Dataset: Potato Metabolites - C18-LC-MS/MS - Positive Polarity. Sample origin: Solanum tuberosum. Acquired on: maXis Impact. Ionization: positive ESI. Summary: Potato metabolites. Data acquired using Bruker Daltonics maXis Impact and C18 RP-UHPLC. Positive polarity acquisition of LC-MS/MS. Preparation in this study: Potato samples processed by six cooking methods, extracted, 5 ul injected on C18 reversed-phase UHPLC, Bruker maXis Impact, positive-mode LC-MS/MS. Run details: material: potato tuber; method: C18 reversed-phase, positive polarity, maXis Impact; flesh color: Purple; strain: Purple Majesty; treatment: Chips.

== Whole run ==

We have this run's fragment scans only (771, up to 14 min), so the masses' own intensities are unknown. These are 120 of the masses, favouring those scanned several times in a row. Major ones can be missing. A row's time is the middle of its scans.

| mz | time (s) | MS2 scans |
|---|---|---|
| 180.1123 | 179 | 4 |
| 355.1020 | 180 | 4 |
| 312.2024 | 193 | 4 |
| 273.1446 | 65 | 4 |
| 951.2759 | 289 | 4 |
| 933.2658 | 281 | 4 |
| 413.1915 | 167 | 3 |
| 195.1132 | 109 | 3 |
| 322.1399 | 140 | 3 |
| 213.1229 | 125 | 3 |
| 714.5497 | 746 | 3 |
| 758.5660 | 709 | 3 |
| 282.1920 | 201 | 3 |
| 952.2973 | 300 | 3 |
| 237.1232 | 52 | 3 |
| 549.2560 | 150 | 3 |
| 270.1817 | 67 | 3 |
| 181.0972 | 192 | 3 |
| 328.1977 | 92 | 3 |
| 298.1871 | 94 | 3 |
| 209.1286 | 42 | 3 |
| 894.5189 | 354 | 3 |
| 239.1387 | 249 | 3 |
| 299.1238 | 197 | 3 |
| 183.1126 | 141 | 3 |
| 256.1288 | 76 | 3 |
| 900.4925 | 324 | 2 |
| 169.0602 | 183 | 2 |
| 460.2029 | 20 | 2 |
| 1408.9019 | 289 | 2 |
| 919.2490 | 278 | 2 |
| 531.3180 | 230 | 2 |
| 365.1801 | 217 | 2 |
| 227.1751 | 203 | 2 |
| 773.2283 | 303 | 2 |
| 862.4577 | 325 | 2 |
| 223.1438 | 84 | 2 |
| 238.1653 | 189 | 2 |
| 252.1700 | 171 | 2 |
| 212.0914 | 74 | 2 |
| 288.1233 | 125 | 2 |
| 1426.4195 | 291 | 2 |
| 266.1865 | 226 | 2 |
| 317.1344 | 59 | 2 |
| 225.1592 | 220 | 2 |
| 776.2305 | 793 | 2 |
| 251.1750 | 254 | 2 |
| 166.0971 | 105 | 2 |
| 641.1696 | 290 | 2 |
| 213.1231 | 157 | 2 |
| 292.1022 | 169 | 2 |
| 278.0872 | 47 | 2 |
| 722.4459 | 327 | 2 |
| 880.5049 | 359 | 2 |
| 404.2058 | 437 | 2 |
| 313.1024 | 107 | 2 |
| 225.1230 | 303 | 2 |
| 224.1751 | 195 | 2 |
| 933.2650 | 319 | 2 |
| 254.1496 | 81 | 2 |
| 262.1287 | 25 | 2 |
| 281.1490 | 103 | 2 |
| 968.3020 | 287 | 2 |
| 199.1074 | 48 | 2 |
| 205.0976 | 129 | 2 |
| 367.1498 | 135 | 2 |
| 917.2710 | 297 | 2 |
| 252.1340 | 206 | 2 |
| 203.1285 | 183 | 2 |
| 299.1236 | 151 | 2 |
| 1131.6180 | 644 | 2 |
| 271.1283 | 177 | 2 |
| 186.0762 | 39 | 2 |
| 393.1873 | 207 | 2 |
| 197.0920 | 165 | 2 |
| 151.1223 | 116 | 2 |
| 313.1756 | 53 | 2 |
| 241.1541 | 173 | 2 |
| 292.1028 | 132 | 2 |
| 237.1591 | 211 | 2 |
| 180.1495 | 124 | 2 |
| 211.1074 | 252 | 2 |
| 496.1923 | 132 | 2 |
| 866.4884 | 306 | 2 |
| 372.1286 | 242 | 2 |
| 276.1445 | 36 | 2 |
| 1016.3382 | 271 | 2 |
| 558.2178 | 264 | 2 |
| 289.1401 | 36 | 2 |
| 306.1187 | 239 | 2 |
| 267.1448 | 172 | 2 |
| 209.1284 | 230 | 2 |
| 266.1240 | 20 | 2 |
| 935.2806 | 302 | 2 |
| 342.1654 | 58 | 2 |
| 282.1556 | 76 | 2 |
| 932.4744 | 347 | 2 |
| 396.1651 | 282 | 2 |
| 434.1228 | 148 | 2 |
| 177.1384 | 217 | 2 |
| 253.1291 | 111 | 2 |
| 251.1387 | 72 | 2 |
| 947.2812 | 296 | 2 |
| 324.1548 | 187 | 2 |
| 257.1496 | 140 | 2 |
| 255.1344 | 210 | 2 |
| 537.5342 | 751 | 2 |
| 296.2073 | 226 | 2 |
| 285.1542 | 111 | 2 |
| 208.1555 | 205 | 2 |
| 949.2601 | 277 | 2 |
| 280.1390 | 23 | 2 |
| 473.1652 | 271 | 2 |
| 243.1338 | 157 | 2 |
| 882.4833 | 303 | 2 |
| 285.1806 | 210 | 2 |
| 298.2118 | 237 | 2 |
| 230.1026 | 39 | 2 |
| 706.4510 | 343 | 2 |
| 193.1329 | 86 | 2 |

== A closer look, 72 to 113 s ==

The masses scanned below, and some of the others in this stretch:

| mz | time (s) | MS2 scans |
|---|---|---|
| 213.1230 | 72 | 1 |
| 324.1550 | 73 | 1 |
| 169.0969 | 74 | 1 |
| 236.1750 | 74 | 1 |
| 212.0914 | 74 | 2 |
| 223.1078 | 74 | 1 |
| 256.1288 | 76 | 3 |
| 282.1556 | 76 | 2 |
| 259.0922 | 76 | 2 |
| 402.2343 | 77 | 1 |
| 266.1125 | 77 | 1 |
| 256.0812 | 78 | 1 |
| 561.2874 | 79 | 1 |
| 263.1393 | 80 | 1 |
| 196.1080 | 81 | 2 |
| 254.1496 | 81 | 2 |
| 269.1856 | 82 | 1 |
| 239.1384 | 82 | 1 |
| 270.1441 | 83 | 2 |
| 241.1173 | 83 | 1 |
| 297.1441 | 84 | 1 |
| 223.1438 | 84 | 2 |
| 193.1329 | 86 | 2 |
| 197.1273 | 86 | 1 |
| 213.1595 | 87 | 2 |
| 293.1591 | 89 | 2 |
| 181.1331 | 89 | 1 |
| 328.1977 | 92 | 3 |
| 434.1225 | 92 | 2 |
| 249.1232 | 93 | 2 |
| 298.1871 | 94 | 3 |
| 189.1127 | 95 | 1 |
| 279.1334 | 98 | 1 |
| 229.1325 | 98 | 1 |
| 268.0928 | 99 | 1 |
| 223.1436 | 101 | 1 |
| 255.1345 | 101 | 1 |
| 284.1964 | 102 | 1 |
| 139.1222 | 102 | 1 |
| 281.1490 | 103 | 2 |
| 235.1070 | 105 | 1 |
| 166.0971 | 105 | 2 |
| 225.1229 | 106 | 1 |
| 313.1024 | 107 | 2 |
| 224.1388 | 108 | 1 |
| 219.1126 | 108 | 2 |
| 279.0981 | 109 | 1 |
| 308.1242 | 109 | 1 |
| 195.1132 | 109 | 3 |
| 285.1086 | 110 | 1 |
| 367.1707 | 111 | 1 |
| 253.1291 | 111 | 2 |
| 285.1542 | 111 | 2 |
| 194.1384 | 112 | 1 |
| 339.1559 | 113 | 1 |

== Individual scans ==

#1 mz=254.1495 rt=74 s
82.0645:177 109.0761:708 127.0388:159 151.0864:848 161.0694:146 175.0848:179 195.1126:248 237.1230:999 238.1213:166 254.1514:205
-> The ion is C12H20N3O3+.
Assigned peaks:
254.1514 C12H20N3O3+ (precursor)
237.1230 C12H17N2O3+ (loss of NH3)
195.1126 C10H15N2O2+ (loss of C2H5NO)
161.0694 C9H9N2O+
151.0864 C8H11N2O+
127.0388 C6H7O3+
109.0761 C6H9N2+
82.0645 C5H8N+

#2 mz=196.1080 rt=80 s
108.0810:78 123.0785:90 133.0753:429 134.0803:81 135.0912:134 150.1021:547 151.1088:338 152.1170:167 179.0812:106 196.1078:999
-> Ion C9H14N3O2+, likely [M+H]+ of C9H13N3O2; structure open.
Assigned peaks:
196.1078 C9H14N3O2+ (precursor)
179.0812 C9H11N2O2+ (loss of NH3)
152.1170 C8H14N3+ (loss of CO2)
150.1021 C8H12N3+ (loss of CH2O2)
135.0912 C8H11N2+ (loss of CH3NO2)
133.0753 C8H9N2+ (loss of CH5NO2)
123.0785 C6H9N3+•
108.0810 C7H10N+ (loss of C2H4N2O2)

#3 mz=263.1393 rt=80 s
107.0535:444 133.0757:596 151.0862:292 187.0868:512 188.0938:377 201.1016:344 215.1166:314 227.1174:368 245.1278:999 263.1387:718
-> The ion is C14H19N2O3+.
Assigned peaks:
263.1387 C14H19N2O3+ (precursor)
245.1278 C14H17N2O2+ (loss of H2O)
227.1174 C14H15N2O+ (loss of 2 H2O)
215.1166 C13H15N2O+ (loss of CH4O2)
201.1016 C12H13N2O+ (loss of C2H6O2)
188.0938 C11H12N2O+•
187.0868 C11H11N2O+ (loss of C3H8O2)
151.0862 C8H11N2O+
133.0757 C8H9N2+

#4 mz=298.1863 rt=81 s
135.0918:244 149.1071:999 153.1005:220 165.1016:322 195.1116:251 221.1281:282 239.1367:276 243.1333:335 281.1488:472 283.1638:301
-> No confident formula. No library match.

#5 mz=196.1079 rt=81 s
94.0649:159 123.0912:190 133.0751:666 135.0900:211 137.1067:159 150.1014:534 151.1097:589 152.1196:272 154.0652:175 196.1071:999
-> Ion C9H14N3O2+, likely [M+H]+ of C9H13N3O2; structure open.
Assigned peaks:
196.1071 C9H14N3O2+ (precursor)
151.1097 C8H13N3+•
150.1014 C8H12N3+ (loss of CH2O2)
137.1067 C8H13N2+ (loss of CHNO2)
133.0751 C8H9N2+ (loss of CH5NO2)
123.0912 C7H11N2+ (loss of C2H3NO2)
94.0649 C6H8N+

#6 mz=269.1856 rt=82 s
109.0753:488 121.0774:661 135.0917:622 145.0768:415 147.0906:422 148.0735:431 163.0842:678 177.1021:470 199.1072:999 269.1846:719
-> Fragments with one fitting formula: 109.0753 C6H9N2+. No confident formula. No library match.

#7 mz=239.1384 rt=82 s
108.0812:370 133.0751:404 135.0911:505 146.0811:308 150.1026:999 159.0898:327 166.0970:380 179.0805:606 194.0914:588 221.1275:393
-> Ion C12H19N2O3+, likely [M+H]+ of C12H18N2O3; structure open.
Structure candidates for C12H18N2O3 [M+H]+, most likely first:
N-[3-[bis(2-hydroxyethyl)amino]phenyl]acetamide, CC(=O)Nc1cccc(N(CCO)CCO)c1: 15%
not listed: 85%
Assigned peaks:
221.1275 C12H17N2O2+ (loss of H2O)
179.0805 C9H11N2O2+ (loss of C3H8O)
150.1026 C10H14O+•
146.0811 C6H12NO3+ (loss of C6H7N)
135.0911 C8H11N2+
133.0751 C8H9N2+
108.0812 C7H10N+

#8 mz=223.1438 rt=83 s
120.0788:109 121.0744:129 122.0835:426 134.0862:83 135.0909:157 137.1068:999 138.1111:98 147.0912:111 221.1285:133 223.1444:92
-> Tentative composition C12H19N2O2+.
Assigned peaks:
223.1444 C12H19N2O2+ (precursor)
147.0912 C9H11N2+ (loss of C3H8O2)
137.1068 C8H13N2+ (loss of C4H6O2)
135.0909 C8H11N2+ (loss of C4H8O2)
122.0835 C7H10N2+•

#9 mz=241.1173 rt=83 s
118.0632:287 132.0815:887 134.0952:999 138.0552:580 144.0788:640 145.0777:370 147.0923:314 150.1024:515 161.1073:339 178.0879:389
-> Tentative composition C11H17N2O4+. This scan alone may not settle the call.
Structure candidates for C11H16N2O4 [M+H]+, most likely first:
COc1c(C2(C(O)C(=O)O)CC2)c(C)nn1C: 12%
not listed: 88%
Assigned peaks:
161.1073 C10H13N2+ (loss of CH4O4)
150.1024 C10H14O+•
147.0923 C9H11N2+ (loss of C2H6O4)
138.0552 C7H8NO2+
134.0952 C9H12N+
132.0815 C9H10N+

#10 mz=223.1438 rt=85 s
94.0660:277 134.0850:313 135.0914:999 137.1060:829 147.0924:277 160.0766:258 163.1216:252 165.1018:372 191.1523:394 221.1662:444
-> Tentative composition C12H19N2O2+.

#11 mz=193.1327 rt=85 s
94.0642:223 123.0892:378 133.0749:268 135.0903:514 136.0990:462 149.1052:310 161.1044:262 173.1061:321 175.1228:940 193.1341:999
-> Ion C11H17N2O+, likely [M+H]+ of C11H16N2O; structure open.

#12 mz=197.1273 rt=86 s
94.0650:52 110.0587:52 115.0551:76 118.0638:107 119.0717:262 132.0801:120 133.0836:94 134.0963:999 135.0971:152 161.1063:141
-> Ion C10H17N2O2+, likely [M+H]+ of C10H16N2O2; structure open.
Assigned peaks:
161.1063 C10H13N2+ (loss of 2 H2O)
134.0963 C9H12N+ (loss of CH5NO2)
132.0801 C9H10N+
119.0717 C8H9N+•
118.0638 C8H8N+
115.0551 C9H7+
110.0587 C6H8NO+ (loss of C4H9NO)
94.0650 C6H8N+

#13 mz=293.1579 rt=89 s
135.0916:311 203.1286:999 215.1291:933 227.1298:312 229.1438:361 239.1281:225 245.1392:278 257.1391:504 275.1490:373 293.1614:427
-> Ion C14H21N4O3+, likely [M+H]+ of C14H20N4O3; structure open.
Assigned peaks:
293.1614 C14H21N4O3+ (precursor)
275.1490 C14H19N4O2+ (loss of H2O)
257.1391 C14H17N4O+ (loss of 2 H2O)
245.1392 C13H17N4O+ (loss of CH4O2)
239.1281 C14H15N4+ (loss of 3 H2O)
229.1438 C13H17N4+ (loss of CH2O2 + H2O)
227.1298 C13H15N4+
215.1291 C12H15N4+ (loss of C2H6O3)
203.1286 C11H15N4+ (loss of C3H6O3)
135.0916 C8H11N2+

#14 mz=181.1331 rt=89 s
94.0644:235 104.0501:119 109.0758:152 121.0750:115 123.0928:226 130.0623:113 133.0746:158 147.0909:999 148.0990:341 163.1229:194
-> The ion is C10H17N2O+.
Assigned peaks:
163.1229 C10H15N2+ (loss of H2O)
148.0990 C9H12N2+•
147.0909 C9H11N2+
133.0746 C8H9N2+
121.0750 C7H9N2+ (loss of C3H8O)
109.0758 C6H9N2+ (loss of C4H8O)
104.0501 C7H6N+
94.0644 C6H8N+ (loss of C4H9NO)

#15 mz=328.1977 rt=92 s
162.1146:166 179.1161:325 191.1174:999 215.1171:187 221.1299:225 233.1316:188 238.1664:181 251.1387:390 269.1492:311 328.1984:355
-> No confident formula. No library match.

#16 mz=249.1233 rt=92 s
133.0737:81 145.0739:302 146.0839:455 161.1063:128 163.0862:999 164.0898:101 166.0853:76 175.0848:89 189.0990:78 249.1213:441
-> Ion C13H17N2O3+, likely [M+H]+ of C13H16N2O3; structure open. This scan alone may not settle the call.
Assigned peaks:
249.1213 C13H17N2O3+ (precursor)
166.0853 C9H12NO2+ (loss of C4H5NO)
163.0862 C9H11N2O+ (loss of C4H6O2)
161.1063 C10H13N2+ (loss of C3H4O3)
146.0839 C9H10N2+•

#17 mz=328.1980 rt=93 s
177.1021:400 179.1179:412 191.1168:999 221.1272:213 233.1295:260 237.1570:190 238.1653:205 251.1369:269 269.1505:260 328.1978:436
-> No confident formula. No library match.

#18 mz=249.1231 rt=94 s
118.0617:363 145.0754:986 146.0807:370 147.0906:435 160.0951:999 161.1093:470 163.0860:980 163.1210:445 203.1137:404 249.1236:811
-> Ion C13H17N2O3+, likely [M+H]+ of C13H16N2O3; structure open.
Assigned peaks:
249.1236 C13H17N2O3+ (precursor)
163.0860 C9H11N2O+ (loss of C4H6O2)
147.0906 C9H11N2+
145.0754 C9H9N2+

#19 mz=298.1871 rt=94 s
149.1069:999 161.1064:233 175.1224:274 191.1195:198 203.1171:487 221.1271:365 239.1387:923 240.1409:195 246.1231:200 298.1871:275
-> Tentative composition C13H24N5O3+.
Assigned peaks:
298.1871 C13H24N5O3+ (precursor)
239.1387 C12H19N2O3+ (loss of CH5N3)
221.1271 C12H17N2O2+ (loss of CH7N3O)
203.1171 C12H15N2O+
175.1224 C11H15N2+
161.1064 C10H13N2+
149.1069 C9H13N2+

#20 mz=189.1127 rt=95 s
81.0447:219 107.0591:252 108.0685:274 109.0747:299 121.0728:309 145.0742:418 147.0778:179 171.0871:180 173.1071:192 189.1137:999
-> Fragments with one fitting formula: 81.0447 C4H5N2+. No confident formula. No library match.

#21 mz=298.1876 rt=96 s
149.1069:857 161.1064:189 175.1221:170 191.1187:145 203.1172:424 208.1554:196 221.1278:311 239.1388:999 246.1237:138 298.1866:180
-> Tentative composition C13H24N5O3+.
Assigned peaks:
298.1866 C13H24N5O3+ (precursor)
239.1388 C12H19N2O3+ (loss of CH5N3)
221.1278 C12H17N2O2+ (loss of CH7N3O)
208.1554 C10H18N5+ (loss of C3H6O3)
203.1172 C12H15N2O+
191.1187 C11H15N2O+
175.1221 C11H15N2+
161.1064 C10H13N2+
149.1069 C9H13N2+

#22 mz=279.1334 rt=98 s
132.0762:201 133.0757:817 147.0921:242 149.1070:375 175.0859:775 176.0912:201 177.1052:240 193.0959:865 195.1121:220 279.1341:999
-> Tentative composition C14H19N2O4+. The call may need more than this one scan.

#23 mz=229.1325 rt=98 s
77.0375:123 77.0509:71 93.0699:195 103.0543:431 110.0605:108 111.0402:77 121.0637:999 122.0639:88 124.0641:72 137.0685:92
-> Tentative composition C14H17N2O+.
Structure candidates for C14H16N2O [M+H]+, most likely first:
4-[2-(pyridin-4-ylmethylamino)ethyl]phenol, Oc1ccc(CCNCc2ccncc2)cc1: 8%
4-[2-(pyridin-2-ylmethylamino)ethyl]phenol, Oc1ccc(CCNCc2ccccn2)cc1: 7%
not listed: 85%
Assigned peaks:
121.0637 C8H9O+
110.0605 C6H8NO+
103.0543 C8H7+
93.0699 C7H9+
77.0375 C6H5+

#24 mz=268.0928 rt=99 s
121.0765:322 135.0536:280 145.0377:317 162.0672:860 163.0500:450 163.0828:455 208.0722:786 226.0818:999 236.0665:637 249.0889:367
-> Ion C11H14N3O5+, likely [M+H]+ of C11H13N3O5; structure open.
Assigned peaks:
236.0665 C10H10N3O4+ (loss of CH4O)
226.0818 C9H12N3O4+ (loss of C2H2O)
208.0722 C9H10N3O3+ (loss of C2H4O2)
163.0500 C8H7N2O2+
162.0672 C10H10O2+•
121.0765 C7H9N2+

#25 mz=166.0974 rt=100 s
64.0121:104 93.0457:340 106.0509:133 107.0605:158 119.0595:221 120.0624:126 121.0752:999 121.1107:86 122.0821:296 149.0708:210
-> Ion C8H12N3O+, likely [M+H]+ of C8H11N3O; structure open.
Assigned peaks:
149.0708 C8H9N2O+ (loss of NH3)
121.0752 C7H9N2+ (loss of CH3NO)
119.0595 C7H7N2+ (loss of CH5NO)
107.0605 C6H7N2+ (loss of C2H5NO)
93.0457 C5H5N2+ (loss of C3H7NO)

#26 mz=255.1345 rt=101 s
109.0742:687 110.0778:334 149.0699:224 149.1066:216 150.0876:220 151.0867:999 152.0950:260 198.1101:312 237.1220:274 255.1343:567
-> Tentative composition C12H19N2O4+. This ion alone may not settle the call.
Assigned peaks:
255.1343 C12H19N2O4+ (precursor)
237.1220 C12H17N2O3+ (loss of H2O)
152.0950 C8H12N2O+•
151.0867 C8H11N2O+
149.1066 C9H13N2+
149.0699 C8H9N2O+

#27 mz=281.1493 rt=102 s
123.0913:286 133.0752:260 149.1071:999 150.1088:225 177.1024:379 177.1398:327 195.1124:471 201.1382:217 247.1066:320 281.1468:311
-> Neutral losses: C5H8O4 to 149.1071. Fragments with one fitting formula: 123.0913 C7H11N2+. Candidate ion formulas, none certain: C14H21N2O4+, score 0.27. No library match.

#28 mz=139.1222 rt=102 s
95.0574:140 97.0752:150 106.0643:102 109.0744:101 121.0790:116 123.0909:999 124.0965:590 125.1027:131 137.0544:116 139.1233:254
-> Tentative composition C8H15N2+. The call may need more than this one scan.

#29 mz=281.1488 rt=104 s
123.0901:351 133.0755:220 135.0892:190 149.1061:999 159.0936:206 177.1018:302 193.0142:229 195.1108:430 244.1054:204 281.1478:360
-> Neutral losses: C5H8O4 to 149.1061, C6H10O4 to 135.0892. Fragments with one fitting formula: 133.0755 C8H9N2+. No confident formula. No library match.

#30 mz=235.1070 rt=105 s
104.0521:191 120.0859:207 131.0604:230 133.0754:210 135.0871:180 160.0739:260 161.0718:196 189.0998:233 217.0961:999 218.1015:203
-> Ion C12H15N2O3+, likely [M+H]+ of C12H14N2O3; structure open.

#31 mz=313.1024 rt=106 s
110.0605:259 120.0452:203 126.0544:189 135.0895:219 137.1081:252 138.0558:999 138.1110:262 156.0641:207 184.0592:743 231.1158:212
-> Tentative composition C13H17N2O7+. This scan alone may not settle the call.
Structure candidates for C13H16N2O7 [M+H]+, most likely first:
O=C(Nc1ccccc1)ON=C1OC(CO)C(O)C(O)C1O: 24%
not listed: 76%
Assigned peaks:
184.0592 C8H10NO4+
156.0641 C7H10NO3+
138.0558 C7H8NO2+
137.1081 C8H13N2+
126.0544 C6H8NO2+
120.0452 C7H6NO+
110.0605 C6H8NO+

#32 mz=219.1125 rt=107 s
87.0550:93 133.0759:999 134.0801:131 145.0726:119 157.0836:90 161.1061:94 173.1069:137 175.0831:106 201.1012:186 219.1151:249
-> Ion C12H15N2O2+, likely [M+H]+ of C12H14N2O2; structure open.
Assigned peaks:
201.1012 C12H13N2O+ (loss of H2O)
173.1069 C11H13N2+ (loss of CH2O2)
161.1061 C10H13N2+ (loss of C2H2O2)
133.0759 C8H9N2+ (loss of C4H6O2)
87.0550 C3H7N2O+

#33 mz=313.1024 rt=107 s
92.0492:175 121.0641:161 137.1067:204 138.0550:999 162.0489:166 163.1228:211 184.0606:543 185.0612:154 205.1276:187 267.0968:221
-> Tentative composition C13H17N2O7+. This scan alone may not settle the call.
Structure candidates for C13H16N2O7 [M+H]+, most likely first:
O=C(Nc1ccccc1)ON=C1OC(CO)C(O)C(O)C1O: 24%
not listed: 76%
Assigned peaks:
267.0968 C12H15N2O5+ (loss of CH2O2)
184.0606 C8H10NO4+
163.1228 C10H15N2+
138.0550 C7H8NO2+
137.1067 C8H13N2+
121.0641 C8H9O+
92.0492 C6H6N+

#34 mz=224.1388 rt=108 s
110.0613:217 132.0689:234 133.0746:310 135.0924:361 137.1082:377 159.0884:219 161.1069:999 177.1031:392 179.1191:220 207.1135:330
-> Tentative composition C11H18N3O2+.
Assigned peaks:
207.1135 C11H15N2O2+ (loss of NH3)
177.1031 C10H13N2O+ (loss of CH5NO)
161.1069 C10H13N2+ (loss of CH5NO2)
137.1082 C8H13N2+ (loss of C3H5NO2)
135.0924 C8H11N2+ (loss of C3H7NO2)
133.0746 C8H9N2+ (loss of C3H9NO2)
132.0689 C8H8N2+•

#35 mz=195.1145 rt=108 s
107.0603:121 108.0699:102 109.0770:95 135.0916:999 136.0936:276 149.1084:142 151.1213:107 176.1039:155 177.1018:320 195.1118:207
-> Neutral losses: CH2O2 to 149.1084. Fragments with one fitting formula: 109.0770 C6H9N2+. No confident formula. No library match.

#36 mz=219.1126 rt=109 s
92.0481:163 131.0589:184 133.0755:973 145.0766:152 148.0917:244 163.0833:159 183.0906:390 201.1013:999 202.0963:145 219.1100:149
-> Ion C12H15N2O2+, likely [M+H]+ of C12H14N2O2; structure open.
Assigned peaks:
219.1100 C12H15N2O2+ (precursor)
201.1013 C12H13N2O+ (loss of H2O)
183.0906 C12H11N2+ (loss of 2 H2O)
145.0766 C9H9N2+ (loss of C3H6O2)
133.0755 C8H9N2+ (loss of C4H6O2)
131.0589 C8H7N2+ (loss of C4H8O2)
92.0481 C6H6N+

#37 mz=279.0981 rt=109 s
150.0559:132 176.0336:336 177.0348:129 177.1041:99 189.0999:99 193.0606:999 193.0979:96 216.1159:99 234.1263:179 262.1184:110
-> Neutral losses: C5H7NO3 to 150.0559. Candidate ion formulas, none certain: C13H15N2O5+, score 0.90. The first would be C13H14N2O5 as [M+H]+. If C13H15N2O5+: fragments: 193.0979 C10H13N2O2+, 193.0606 C9H9N2O3+, 176.0336 C9H6NO3+, 150.0559 C8H8NO2+. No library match.

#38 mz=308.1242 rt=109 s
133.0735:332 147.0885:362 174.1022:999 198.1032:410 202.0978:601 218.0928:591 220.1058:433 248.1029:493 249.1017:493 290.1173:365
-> Tentative composition C14H18N3O5+.
Assigned peaks:
248.1029 C12H14N3O3+ (loss of C2H4O2)
218.0928 C11H12N3O2+ (loss of C3H6O3)
202.0978 C11H12N3O+
198.1032 C12H12N3+
174.1022 C10H12N3+

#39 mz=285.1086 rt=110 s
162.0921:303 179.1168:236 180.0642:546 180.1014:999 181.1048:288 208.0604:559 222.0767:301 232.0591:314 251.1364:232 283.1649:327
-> Candidate ion formulas, none certain: C12H17N2O6+, score 0.37. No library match.

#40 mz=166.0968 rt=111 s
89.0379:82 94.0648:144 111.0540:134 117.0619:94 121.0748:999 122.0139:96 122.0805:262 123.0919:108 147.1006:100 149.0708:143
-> Ion C8H12N3O+, likely [M+H]+ of C8H11N3O; structure open.
Assigned peaks:
149.0708 C8H9N2O+ (loss of NH3)
123.0919 C7H11N2+ (loss of HNCO)
121.0748 C7H9N2+ (loss of CH3NO)
111.0540 C5H7N2O+ (loss of C3H5N)
94.0648 C6H8N+ (loss of C2H4N2O)
89.0379 C7H5+ (loss of CH7N3O)

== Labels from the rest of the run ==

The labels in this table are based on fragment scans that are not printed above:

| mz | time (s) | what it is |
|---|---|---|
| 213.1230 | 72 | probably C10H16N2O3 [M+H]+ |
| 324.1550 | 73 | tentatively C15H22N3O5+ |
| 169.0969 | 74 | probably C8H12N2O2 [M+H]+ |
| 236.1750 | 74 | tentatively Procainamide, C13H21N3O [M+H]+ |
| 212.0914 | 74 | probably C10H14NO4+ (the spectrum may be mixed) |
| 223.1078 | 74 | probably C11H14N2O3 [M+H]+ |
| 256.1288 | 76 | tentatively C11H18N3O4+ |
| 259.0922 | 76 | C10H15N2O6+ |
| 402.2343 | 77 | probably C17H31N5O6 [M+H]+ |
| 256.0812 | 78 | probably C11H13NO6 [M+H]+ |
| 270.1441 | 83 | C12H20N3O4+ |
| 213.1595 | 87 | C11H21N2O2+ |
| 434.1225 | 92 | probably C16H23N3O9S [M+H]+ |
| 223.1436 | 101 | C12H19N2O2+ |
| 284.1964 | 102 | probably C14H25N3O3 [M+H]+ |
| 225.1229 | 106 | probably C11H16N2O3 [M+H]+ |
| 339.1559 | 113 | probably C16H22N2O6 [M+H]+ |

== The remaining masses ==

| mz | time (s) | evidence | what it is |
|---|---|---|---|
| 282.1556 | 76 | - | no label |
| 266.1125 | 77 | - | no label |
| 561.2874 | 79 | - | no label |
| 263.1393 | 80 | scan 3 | C14H19N2O3+ |
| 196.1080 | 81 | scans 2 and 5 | probably C9H13N3O2 [M+H]+ |
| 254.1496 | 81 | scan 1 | C12H20N3O3+ |
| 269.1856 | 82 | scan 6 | no label |
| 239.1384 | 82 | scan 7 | probably C12H18N2O3 [M+H]+ |
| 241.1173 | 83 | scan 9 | tentatively C11H17N2O4+ |
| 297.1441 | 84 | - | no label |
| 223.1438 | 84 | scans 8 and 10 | tentatively C12H19N2O2+ |
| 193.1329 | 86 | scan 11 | probably C11H16N2O [M+H]+ |
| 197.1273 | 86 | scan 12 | probably C10H16N2O2 [M+H]+ |
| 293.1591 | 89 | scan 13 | probably C14H20N4O3 [M+H]+ |
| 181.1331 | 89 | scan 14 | C10H17N2O+ |
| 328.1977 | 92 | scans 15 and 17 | no label |
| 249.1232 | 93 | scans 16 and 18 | probably C13H16N2O3 [M+H]+ |
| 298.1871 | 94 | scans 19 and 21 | tentatively C13H24N5O3+ |
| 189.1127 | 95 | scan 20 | no label |
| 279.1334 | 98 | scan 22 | tentatively C14H19N2O4+ |
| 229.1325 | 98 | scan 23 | tentatively C14H17N2O+ |
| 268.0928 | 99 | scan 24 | probably C11H13N3O5 [M+H]+ |
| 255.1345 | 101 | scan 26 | tentatively C12H19N2O4+ |
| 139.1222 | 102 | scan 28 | tentatively C8H15N2+ |
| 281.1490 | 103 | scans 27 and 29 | no label |
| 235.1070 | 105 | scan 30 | probably C12H14N2O3 [M+H]+ |
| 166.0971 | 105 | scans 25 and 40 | probably C8H11N3O [M+H]+ |
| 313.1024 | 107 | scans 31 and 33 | tentatively C13H17N2O7+ |
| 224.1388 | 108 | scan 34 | tentatively C11H18N3O2+ |
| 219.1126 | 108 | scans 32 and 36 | probably C12H14N2O2 [M+H]+ |
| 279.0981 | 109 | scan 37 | no label |
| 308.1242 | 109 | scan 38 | tentatively C14H18N3O5+ |
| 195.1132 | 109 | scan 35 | no label |
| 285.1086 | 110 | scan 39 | no label |
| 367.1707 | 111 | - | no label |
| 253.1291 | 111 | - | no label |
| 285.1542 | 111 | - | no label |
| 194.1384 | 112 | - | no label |